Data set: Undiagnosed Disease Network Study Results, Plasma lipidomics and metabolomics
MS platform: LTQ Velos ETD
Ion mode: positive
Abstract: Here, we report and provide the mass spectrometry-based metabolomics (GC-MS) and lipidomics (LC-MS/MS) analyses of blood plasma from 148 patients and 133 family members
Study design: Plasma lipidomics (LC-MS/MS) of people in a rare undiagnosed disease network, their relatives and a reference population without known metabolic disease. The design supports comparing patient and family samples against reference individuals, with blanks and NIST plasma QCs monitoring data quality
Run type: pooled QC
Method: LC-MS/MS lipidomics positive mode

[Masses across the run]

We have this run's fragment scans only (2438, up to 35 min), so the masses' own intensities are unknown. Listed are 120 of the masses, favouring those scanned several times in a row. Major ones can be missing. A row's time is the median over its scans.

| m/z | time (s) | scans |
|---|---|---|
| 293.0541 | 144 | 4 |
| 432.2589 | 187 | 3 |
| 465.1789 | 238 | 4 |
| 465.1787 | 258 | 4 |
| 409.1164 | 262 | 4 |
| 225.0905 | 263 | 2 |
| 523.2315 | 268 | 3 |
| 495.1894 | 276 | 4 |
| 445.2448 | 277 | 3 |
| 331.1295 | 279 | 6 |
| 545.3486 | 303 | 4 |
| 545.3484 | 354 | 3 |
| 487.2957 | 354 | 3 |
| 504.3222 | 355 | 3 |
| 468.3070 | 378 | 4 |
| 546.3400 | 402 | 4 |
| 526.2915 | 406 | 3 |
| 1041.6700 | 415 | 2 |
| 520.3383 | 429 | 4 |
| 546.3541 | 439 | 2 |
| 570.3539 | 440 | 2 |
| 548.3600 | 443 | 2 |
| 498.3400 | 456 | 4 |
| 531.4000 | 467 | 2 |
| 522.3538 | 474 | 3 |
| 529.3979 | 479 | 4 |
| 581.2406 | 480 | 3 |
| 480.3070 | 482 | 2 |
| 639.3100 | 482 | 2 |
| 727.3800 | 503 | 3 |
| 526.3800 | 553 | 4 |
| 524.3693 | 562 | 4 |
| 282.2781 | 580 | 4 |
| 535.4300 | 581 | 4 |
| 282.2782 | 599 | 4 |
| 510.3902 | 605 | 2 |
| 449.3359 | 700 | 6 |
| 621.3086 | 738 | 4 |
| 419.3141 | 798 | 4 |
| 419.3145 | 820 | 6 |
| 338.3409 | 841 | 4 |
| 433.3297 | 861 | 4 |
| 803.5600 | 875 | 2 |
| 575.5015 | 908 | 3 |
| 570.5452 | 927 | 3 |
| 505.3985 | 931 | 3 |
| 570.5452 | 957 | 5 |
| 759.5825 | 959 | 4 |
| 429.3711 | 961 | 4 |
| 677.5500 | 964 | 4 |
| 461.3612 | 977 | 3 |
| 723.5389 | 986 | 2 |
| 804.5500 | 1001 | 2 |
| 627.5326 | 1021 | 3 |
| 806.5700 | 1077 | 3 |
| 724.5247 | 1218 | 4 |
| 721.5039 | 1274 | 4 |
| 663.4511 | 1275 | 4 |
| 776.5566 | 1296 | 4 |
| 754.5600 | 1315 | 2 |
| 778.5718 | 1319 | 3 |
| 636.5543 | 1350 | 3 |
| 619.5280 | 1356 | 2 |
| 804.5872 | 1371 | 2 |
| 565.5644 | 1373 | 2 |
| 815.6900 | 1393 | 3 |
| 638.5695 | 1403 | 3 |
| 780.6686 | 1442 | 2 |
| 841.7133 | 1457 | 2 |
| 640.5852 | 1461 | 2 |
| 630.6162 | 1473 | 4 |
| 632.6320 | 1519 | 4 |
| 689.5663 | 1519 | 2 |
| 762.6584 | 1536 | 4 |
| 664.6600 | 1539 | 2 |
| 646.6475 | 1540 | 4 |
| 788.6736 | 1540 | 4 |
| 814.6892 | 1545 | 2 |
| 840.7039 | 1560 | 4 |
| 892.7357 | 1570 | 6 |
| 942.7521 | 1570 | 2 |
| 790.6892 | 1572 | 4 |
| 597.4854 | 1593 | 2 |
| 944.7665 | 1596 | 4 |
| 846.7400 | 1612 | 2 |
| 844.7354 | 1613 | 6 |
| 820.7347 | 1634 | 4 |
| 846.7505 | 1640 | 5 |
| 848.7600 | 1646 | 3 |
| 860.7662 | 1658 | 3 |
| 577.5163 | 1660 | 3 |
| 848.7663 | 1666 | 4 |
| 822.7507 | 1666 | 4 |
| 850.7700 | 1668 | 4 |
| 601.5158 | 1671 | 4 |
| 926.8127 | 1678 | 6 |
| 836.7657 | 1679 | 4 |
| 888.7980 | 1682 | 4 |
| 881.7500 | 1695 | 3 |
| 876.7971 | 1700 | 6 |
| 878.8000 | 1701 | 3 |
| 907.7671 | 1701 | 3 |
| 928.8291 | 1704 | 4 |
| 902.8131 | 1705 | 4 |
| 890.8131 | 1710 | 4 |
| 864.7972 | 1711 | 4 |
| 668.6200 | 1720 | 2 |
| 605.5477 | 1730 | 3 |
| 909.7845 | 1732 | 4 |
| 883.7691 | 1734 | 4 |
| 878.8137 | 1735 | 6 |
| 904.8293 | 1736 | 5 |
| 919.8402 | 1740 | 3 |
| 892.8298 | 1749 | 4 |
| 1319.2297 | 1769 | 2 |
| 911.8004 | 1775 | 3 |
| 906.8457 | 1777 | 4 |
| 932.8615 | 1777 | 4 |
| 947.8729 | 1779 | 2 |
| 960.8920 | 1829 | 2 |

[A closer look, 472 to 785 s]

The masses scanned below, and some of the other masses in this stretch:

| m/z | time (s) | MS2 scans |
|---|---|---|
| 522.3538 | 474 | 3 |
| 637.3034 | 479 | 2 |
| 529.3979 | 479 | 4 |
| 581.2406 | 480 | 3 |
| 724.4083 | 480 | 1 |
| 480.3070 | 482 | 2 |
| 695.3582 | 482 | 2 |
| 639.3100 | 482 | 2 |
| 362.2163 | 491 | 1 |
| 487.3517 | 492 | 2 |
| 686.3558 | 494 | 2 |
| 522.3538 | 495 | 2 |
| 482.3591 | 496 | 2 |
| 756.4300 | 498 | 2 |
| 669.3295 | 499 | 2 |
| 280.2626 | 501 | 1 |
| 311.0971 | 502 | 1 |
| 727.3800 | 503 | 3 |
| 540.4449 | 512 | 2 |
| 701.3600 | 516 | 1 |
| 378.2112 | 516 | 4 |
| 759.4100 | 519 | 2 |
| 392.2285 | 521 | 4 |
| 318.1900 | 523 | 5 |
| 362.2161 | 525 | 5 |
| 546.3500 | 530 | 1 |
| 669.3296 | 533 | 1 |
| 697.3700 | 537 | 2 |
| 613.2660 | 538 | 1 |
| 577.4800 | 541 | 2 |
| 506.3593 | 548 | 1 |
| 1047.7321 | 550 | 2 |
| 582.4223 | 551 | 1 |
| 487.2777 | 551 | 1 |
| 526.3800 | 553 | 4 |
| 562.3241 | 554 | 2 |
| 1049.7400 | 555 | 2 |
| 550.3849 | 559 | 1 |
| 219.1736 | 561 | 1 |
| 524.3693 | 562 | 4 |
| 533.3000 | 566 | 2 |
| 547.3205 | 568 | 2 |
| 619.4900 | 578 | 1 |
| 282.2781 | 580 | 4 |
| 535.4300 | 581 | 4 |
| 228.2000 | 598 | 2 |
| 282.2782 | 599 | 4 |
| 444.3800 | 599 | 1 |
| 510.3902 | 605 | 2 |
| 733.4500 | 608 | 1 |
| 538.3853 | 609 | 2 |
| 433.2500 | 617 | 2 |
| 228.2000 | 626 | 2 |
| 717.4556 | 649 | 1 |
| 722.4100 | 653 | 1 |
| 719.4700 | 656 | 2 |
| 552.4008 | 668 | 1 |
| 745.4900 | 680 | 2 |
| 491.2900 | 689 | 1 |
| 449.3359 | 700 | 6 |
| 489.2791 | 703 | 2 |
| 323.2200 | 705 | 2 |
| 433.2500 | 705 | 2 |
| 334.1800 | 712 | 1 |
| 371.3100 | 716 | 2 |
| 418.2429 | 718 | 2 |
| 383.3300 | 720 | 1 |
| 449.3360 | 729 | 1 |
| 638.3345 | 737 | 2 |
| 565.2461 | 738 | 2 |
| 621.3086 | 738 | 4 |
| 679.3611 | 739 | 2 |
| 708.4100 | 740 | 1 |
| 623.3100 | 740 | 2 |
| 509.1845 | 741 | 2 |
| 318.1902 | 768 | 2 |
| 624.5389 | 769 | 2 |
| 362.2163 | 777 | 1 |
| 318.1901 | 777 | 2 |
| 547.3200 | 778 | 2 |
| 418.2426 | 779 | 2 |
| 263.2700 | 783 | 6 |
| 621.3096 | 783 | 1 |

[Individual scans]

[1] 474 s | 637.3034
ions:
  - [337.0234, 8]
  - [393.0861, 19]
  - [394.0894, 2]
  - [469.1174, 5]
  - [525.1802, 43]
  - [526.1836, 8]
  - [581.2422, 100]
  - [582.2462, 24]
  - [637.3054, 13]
Mass differences fit C4H8 to 581.2422. Tentative composition C33H51O8P2+.
Candidates for C33H50O8P2 [M+H]+, with the chance of each: CC(C)(C)c1ccc(OP2(=O)OCC3(CO2)COP(=O)(Oc2ccc(C(C)(C)C)cc2C(C)(C)C)OC3)c(C(C)(C)C)c1: 47%; something else: 53%

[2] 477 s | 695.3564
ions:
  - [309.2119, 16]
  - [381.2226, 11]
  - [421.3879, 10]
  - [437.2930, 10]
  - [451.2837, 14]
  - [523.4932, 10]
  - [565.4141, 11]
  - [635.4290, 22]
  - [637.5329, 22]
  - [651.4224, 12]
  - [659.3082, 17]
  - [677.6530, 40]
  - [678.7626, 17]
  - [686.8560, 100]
Tentative composition C35H57N2O8P2+. Another ion of the same compound would help confirm this.

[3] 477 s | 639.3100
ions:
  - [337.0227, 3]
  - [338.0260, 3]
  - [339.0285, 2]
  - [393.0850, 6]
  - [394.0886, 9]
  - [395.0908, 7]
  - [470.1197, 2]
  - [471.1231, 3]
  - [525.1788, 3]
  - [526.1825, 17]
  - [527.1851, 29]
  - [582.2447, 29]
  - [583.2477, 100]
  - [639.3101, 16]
Mass differences fit C4H8 to 583.2477. Formula candidates: C31H47N2O12+, score 0.16. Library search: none.

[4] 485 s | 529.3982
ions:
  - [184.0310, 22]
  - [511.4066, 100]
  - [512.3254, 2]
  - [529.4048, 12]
Tentative composition C32H53N2O4+. Some main peaks are unassigned, so the spectrum may be mixed.

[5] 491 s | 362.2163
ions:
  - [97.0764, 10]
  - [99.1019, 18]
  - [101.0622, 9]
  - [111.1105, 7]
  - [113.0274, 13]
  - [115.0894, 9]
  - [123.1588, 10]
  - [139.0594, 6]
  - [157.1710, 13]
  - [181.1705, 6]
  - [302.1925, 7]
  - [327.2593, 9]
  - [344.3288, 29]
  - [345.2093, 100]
Composition C17H32NO7+; not identified further. A better scan would help confirm this.

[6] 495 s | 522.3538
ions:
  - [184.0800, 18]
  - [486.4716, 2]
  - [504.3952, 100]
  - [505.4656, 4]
Composition C26H53NO7P+; not identified further. A better scan would help confirm this. Some main peaks are unassigned, so the spectrum may be mixed.

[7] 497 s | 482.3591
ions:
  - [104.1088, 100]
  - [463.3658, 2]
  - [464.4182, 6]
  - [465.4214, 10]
Composition C24H53NO6P+; not identified further. A better scan would help confirm this. Some main peaks are unassigned, so the spectrum may be mixed.

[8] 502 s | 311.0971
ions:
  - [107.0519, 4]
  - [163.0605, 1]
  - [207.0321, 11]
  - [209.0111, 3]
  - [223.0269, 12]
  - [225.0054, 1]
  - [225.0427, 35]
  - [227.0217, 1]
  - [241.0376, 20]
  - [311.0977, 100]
Likely siloxane background ion.

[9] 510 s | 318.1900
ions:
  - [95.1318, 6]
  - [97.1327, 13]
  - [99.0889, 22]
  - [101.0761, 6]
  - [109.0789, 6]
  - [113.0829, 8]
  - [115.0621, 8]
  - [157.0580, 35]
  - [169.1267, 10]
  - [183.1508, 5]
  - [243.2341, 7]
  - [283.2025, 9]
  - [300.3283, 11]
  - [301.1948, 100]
Composition C15H28NO6+; not identified further. A better scan would help confirm this. Some main peaks are unassigned, so the spectrum may be mixed.

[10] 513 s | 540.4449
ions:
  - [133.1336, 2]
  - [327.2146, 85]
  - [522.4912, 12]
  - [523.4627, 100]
Tentative composition C28H62NO8+. A better scan would help confirm this. Some main peaks are unassigned, so the spectrum may be mixed.

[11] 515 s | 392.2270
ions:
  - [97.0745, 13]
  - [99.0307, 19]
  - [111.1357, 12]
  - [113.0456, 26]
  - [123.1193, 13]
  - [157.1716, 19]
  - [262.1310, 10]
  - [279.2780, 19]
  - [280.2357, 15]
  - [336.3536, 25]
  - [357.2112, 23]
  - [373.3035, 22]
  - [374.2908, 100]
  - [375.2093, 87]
Tentative composition C18H34NO8+. A better scan would help confirm this.

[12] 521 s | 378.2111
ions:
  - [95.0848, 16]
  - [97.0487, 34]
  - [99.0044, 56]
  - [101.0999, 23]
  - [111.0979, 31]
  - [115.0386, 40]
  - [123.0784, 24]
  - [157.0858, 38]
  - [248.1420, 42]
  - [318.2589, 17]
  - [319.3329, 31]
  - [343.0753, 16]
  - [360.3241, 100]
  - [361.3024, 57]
Tentative composition C17H32NO8+. A better scan would help confirm this.

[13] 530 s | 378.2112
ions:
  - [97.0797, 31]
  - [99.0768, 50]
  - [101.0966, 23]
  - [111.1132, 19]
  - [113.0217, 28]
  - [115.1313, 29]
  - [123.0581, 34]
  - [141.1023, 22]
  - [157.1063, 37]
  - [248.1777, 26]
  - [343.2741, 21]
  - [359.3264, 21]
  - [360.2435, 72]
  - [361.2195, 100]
Tentative composition C17H32NO8+. A better scan would help confirm this.

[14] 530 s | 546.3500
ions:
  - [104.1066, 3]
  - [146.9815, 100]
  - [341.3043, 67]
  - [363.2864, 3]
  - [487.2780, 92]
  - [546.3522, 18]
Mass differences fit C3H9N to 487.2780. Likely the lipid LPC 18:0 (C26H54NO7P, [M+Na]+).

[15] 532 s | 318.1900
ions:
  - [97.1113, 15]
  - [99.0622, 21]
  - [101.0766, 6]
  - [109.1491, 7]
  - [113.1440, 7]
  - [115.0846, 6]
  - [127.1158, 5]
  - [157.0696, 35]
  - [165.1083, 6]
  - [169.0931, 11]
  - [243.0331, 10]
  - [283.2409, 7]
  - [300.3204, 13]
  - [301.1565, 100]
Composition C15H28NO6+; not identified further. A better scan would help confirm this. Some main peaks are unassigned, so the spectrum may be mixed.

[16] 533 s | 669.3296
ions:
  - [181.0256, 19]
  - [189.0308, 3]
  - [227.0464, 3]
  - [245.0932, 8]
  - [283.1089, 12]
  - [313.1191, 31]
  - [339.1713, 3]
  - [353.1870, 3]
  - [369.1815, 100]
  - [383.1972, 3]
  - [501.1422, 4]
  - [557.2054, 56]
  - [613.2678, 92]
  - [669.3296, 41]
Mass differences fit C4H8 to 613.2678. Formula candidates: C34H55O9P2+, score 0.21. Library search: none.

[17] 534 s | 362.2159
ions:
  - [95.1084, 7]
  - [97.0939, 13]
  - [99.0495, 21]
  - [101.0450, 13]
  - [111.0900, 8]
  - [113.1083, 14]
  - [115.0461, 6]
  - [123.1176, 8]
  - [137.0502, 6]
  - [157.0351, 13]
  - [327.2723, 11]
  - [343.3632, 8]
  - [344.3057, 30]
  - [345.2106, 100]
Composition C17H32NO7+; not identified further. A better scan would help confirm this.

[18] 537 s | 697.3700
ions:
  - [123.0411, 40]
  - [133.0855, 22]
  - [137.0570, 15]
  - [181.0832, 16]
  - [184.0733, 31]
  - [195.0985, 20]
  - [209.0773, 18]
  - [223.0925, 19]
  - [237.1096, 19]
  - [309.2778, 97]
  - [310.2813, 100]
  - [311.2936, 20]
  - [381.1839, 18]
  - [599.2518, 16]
Small ions: 133.0855 C6H13O3+. Possible markers: 133.0855 (polyethylene glycol unit). Formula: undetermined. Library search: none.

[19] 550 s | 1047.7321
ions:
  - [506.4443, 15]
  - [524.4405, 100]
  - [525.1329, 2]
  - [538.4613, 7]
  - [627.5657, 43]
Composition C52H109N2O14P2+; not identified further. A better scan would help confirm this. Some main peaks are unassigned, so the spectrum may be mixed.

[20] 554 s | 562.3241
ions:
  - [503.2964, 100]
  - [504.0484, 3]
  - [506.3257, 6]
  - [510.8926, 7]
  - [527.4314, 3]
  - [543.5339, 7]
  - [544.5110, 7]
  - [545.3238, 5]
Composition C26H54KNO7P+; not identified further. A better scan would help confirm this. Some main peaks are unassigned, so the spectrum may be mixed.

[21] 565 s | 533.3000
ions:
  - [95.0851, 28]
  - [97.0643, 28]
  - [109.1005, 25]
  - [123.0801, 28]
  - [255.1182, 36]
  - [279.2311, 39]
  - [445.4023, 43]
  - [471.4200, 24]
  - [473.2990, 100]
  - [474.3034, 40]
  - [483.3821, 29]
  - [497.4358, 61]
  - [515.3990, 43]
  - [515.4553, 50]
Small ions: 123.0801 C8H11O+, 109.1005 C8H13+, 97.0643 C6H9O+, 95.0851 C7H11+. Formula: undetermined. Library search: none.

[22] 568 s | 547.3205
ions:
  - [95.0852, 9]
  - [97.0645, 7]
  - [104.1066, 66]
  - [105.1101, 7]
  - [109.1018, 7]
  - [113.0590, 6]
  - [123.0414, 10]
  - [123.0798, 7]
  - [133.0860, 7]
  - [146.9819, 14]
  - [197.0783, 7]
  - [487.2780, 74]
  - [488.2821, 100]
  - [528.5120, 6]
Small ions: 133.0860 C6H13O3+, 123.0798 C8H11O+, 104.1066 C5H14NO+, 97.0645 C6H9O+, 95.0852 C7H11+. Possible markers: 104.1066 (choline). Formula: undetermined. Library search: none.

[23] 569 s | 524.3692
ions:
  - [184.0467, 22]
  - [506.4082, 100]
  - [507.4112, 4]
Composition C26H55NO7P+; not identified further. A better scan would help confirm this. Some main peaks are unassigned, so the spectrum may be mixed.

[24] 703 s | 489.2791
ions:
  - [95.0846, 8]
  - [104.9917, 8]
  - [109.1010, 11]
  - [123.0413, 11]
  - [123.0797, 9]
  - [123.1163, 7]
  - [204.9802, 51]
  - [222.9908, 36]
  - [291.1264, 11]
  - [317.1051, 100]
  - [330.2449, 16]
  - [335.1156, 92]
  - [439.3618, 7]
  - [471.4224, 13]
Small ions: 123.1163 C9H15+, 123.0797 C8H11O+, 109.1010 C8H13+. Formula: undetermined. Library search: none.

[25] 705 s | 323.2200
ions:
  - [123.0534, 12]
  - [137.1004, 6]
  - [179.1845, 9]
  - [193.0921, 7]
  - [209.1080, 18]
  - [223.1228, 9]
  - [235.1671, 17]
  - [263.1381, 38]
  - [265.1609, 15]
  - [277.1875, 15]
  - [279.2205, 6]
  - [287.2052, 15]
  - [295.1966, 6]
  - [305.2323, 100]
Tentative composition C19H31O4+. A better scan would help confirm this.

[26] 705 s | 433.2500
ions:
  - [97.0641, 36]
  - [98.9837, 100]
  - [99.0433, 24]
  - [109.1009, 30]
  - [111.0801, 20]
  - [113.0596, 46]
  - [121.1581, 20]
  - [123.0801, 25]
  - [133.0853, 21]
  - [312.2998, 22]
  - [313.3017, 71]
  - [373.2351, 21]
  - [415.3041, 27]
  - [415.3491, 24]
Small ions: 133.0853 C6H13O3+, 123.0801 C8H11O+, 113.0596 C6H9O2+, 109.1009 C8H13+, 97.0641 C6H9O+. Possible markers: 133.0853 (polyethylene glycol unit). Formula: undetermined. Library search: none.

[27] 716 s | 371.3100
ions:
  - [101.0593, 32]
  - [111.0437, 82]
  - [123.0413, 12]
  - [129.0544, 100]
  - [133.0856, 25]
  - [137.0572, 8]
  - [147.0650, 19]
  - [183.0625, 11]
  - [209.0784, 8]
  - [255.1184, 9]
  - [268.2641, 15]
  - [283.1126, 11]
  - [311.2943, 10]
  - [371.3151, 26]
Small ions: 147.0650 C6H11O4+, 133.0856 C6H13O3+, 129.0544 C6H9O3+, 111.0437 C6H7O2+, 101.0593 C5H9O2+. Possible markers: 133.0856 (polyethylene glycol unit). Formula: undetermined. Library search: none.

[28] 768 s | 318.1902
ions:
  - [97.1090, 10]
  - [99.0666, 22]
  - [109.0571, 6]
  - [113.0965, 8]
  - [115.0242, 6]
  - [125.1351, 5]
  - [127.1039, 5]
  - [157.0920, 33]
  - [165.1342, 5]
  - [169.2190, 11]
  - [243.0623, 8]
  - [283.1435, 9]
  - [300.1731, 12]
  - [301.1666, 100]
Tentative composition C15H28NO6+. A better scan would help confirm this.

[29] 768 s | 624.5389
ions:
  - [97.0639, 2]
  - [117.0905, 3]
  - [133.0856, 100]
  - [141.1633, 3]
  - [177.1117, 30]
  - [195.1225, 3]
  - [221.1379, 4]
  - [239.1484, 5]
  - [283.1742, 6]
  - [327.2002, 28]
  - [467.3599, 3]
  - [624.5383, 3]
Tentative composition C34H74NO8+.
Candidates for C34H70O8 [M+NH4]+, with the chance of each: CCCCCCCCCCOCCOCCOCCOCCOCCOCCOCCOCCCCCCCCCC: 29%; something else: 71%

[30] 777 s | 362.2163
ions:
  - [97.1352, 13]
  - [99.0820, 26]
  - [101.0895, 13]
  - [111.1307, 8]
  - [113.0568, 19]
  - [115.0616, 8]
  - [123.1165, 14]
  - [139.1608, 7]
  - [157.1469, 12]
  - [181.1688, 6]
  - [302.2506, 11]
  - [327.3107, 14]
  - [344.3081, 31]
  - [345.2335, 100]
Composition C17H32NO7+; not identified further. A better scan would help confirm this.

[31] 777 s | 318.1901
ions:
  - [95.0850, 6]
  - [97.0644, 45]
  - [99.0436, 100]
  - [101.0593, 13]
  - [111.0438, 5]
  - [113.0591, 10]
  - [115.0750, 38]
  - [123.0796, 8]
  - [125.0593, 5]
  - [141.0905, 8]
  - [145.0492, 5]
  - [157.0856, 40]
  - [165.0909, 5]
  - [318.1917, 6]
Likely formula C15H24O6 ([M+NH4]+, ion C15H28NO6+).
Candidates for C15H24O6 [M+NH4]+, with the chance of each: CC=COC1C(C2COC(C)(C)O2)OC2OC(C)(C)OC21: 11%; something else: 89%

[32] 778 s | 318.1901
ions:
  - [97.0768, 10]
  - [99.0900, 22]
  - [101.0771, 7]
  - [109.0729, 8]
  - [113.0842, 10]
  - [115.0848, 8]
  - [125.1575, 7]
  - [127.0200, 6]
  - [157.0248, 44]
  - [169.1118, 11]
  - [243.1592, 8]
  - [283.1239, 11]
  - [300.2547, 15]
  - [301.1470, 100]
Composition C15H28NO6+; not identified further. A better scan would help confirm this. Some main peaks are unassigned, so the spectrum may be mixed.

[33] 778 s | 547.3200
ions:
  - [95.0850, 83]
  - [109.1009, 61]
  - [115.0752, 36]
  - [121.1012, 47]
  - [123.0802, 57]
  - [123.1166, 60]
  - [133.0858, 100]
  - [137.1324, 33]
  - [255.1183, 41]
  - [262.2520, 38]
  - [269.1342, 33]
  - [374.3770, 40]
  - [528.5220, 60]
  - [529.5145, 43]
Small ions: 133.0858 C6H13O3+, 123.1166 C9H15+, 123.0802 C8H11O+, 109.1009 C8H13+, 95.0850 C7H11+. Possible markers: 133.0858 (polyethylene glycol unit). Formula candidates: C26H47N2O10+, score 0.44. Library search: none.

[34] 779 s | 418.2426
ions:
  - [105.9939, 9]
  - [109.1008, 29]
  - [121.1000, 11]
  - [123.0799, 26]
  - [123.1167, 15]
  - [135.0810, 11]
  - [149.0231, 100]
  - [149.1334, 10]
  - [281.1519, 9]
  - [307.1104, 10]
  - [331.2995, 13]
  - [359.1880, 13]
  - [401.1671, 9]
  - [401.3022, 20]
Small ions: 123.1167 C9H15+, 123.0799 C8H11O+, 109.1008 C8H13+. Formula: undetermined. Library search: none.

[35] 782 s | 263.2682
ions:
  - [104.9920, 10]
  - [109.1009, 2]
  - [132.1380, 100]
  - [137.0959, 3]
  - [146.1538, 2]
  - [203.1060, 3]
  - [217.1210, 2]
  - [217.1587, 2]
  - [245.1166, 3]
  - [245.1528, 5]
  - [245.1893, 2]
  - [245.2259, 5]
Tentative composition C14H35N2O2+.

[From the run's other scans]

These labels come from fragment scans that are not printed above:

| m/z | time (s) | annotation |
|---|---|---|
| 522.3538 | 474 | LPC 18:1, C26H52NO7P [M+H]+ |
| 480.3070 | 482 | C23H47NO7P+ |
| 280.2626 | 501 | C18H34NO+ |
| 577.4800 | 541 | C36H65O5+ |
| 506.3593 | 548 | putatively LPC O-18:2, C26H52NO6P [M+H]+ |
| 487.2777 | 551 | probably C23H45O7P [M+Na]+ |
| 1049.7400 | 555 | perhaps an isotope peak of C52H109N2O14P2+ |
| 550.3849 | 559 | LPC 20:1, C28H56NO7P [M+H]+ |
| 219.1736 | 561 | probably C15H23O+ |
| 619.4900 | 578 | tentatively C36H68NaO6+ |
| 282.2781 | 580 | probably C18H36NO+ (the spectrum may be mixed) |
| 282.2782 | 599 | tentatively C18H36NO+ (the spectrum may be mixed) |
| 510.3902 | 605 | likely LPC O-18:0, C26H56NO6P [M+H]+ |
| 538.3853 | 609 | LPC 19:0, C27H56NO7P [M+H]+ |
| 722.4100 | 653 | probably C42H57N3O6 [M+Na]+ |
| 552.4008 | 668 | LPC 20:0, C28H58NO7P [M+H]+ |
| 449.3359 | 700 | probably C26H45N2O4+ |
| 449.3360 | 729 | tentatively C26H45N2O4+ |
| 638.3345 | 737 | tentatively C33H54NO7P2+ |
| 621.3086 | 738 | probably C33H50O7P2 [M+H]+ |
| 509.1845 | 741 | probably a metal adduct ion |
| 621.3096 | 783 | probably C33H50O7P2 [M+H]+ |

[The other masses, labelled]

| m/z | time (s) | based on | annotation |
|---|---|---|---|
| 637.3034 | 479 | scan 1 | tentatively C33H51O8P2+ |
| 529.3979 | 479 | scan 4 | tentatively C32H53N2O4+ (the spectrum may be mixed) |
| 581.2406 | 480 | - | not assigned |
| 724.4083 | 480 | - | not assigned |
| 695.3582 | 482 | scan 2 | tentatively C35H57N2O8P2+ |
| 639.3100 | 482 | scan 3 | not assigned |
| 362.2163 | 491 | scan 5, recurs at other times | probably C17H32NO7+ (perhaps background, or a peak's tail) |
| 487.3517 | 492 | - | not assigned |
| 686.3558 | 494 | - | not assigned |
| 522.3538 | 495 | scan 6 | probably C26H53NO7P+ (the spectrum may be mixed) |
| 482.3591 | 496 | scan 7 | probably C24H53NO6P+ (the spectrum may be mixed) |
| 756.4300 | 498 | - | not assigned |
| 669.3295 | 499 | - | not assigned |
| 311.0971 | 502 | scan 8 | probably a siloxane background ion |
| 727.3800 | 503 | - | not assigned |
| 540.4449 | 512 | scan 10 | tentatively C28H62NO8+ (the spectrum may be mixed) |
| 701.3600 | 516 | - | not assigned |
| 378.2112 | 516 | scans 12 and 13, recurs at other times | tentatively C17H32NO8+ (perhaps background, or a peak's tail) |
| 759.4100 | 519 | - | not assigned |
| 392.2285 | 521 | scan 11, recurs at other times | tentatively C18H34NO8+ (perhaps background, or a peak's tail) |
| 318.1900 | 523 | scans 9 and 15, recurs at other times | probably C15H28NO6+ (the spectrum may be mixed) (perhaps background, or a peak's tail) |
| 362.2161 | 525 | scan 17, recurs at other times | probably C17H32NO7+ (perhaps background, or a peak's tail) |
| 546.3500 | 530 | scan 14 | likely LPC 18:0, C26H54NO7P [M+Na]+ |
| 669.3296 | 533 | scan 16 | not assigned |
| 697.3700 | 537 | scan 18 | not assigned |
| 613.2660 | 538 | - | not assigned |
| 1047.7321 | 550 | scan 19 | probably C52H109N2O14P2+ (the spectrum may be mixed) |
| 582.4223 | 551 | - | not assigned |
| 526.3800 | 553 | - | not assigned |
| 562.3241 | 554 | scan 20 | probably C26H54KNO7P+ (the spectrum may be mixed) |
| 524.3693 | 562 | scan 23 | probably C26H55NO7P+ (the spectrum may be mixed) |
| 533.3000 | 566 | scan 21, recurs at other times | not assigned (perhaps background, or a peak's tail) |
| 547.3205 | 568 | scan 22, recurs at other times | not assigned (perhaps background, or a peak's tail) |
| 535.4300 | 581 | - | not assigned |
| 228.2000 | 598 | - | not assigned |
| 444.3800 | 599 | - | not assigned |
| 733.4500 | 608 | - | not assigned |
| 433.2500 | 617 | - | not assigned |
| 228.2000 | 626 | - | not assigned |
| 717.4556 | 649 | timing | probably [M+NH4]+ of the molecule that gives 722.4100 (C42H57N3O6) |
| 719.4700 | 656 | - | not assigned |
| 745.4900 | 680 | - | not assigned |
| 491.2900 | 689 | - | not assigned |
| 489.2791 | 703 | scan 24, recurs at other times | not assigned (perhaps background, or a peak's tail) |
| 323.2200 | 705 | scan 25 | tentatively C19H31O4+ |
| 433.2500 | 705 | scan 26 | not assigned |
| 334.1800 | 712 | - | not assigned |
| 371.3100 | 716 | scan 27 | not assigned |
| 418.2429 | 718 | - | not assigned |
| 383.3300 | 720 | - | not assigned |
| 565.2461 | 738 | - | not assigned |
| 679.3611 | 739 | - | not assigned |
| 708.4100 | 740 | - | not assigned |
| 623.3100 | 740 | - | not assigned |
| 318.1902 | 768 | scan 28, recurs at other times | tentatively C15H28NO6+ (perhaps background, or a peak's tail) |
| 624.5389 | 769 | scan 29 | tentatively C34H74NO8+ |
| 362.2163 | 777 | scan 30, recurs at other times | probably C17H32NO7+ (perhaps background, or a peak's tail) |
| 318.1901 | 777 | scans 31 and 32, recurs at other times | probably C15H24O6 [M+NH4]+ (perhaps background, or a peak's tail) |
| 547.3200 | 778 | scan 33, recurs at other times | not assigned (perhaps background, or a peak's tail) |
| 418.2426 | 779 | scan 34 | not assigned |
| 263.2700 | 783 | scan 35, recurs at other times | tentatively C14H35N2O2+ (perhaps background, or a peak's tail) |

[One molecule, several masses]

- At 653 s, 2 masses probably come from one molecule, C42H57N3O6: 722.4100 [M+Na]+ and 717.4556 [M+NH4]+.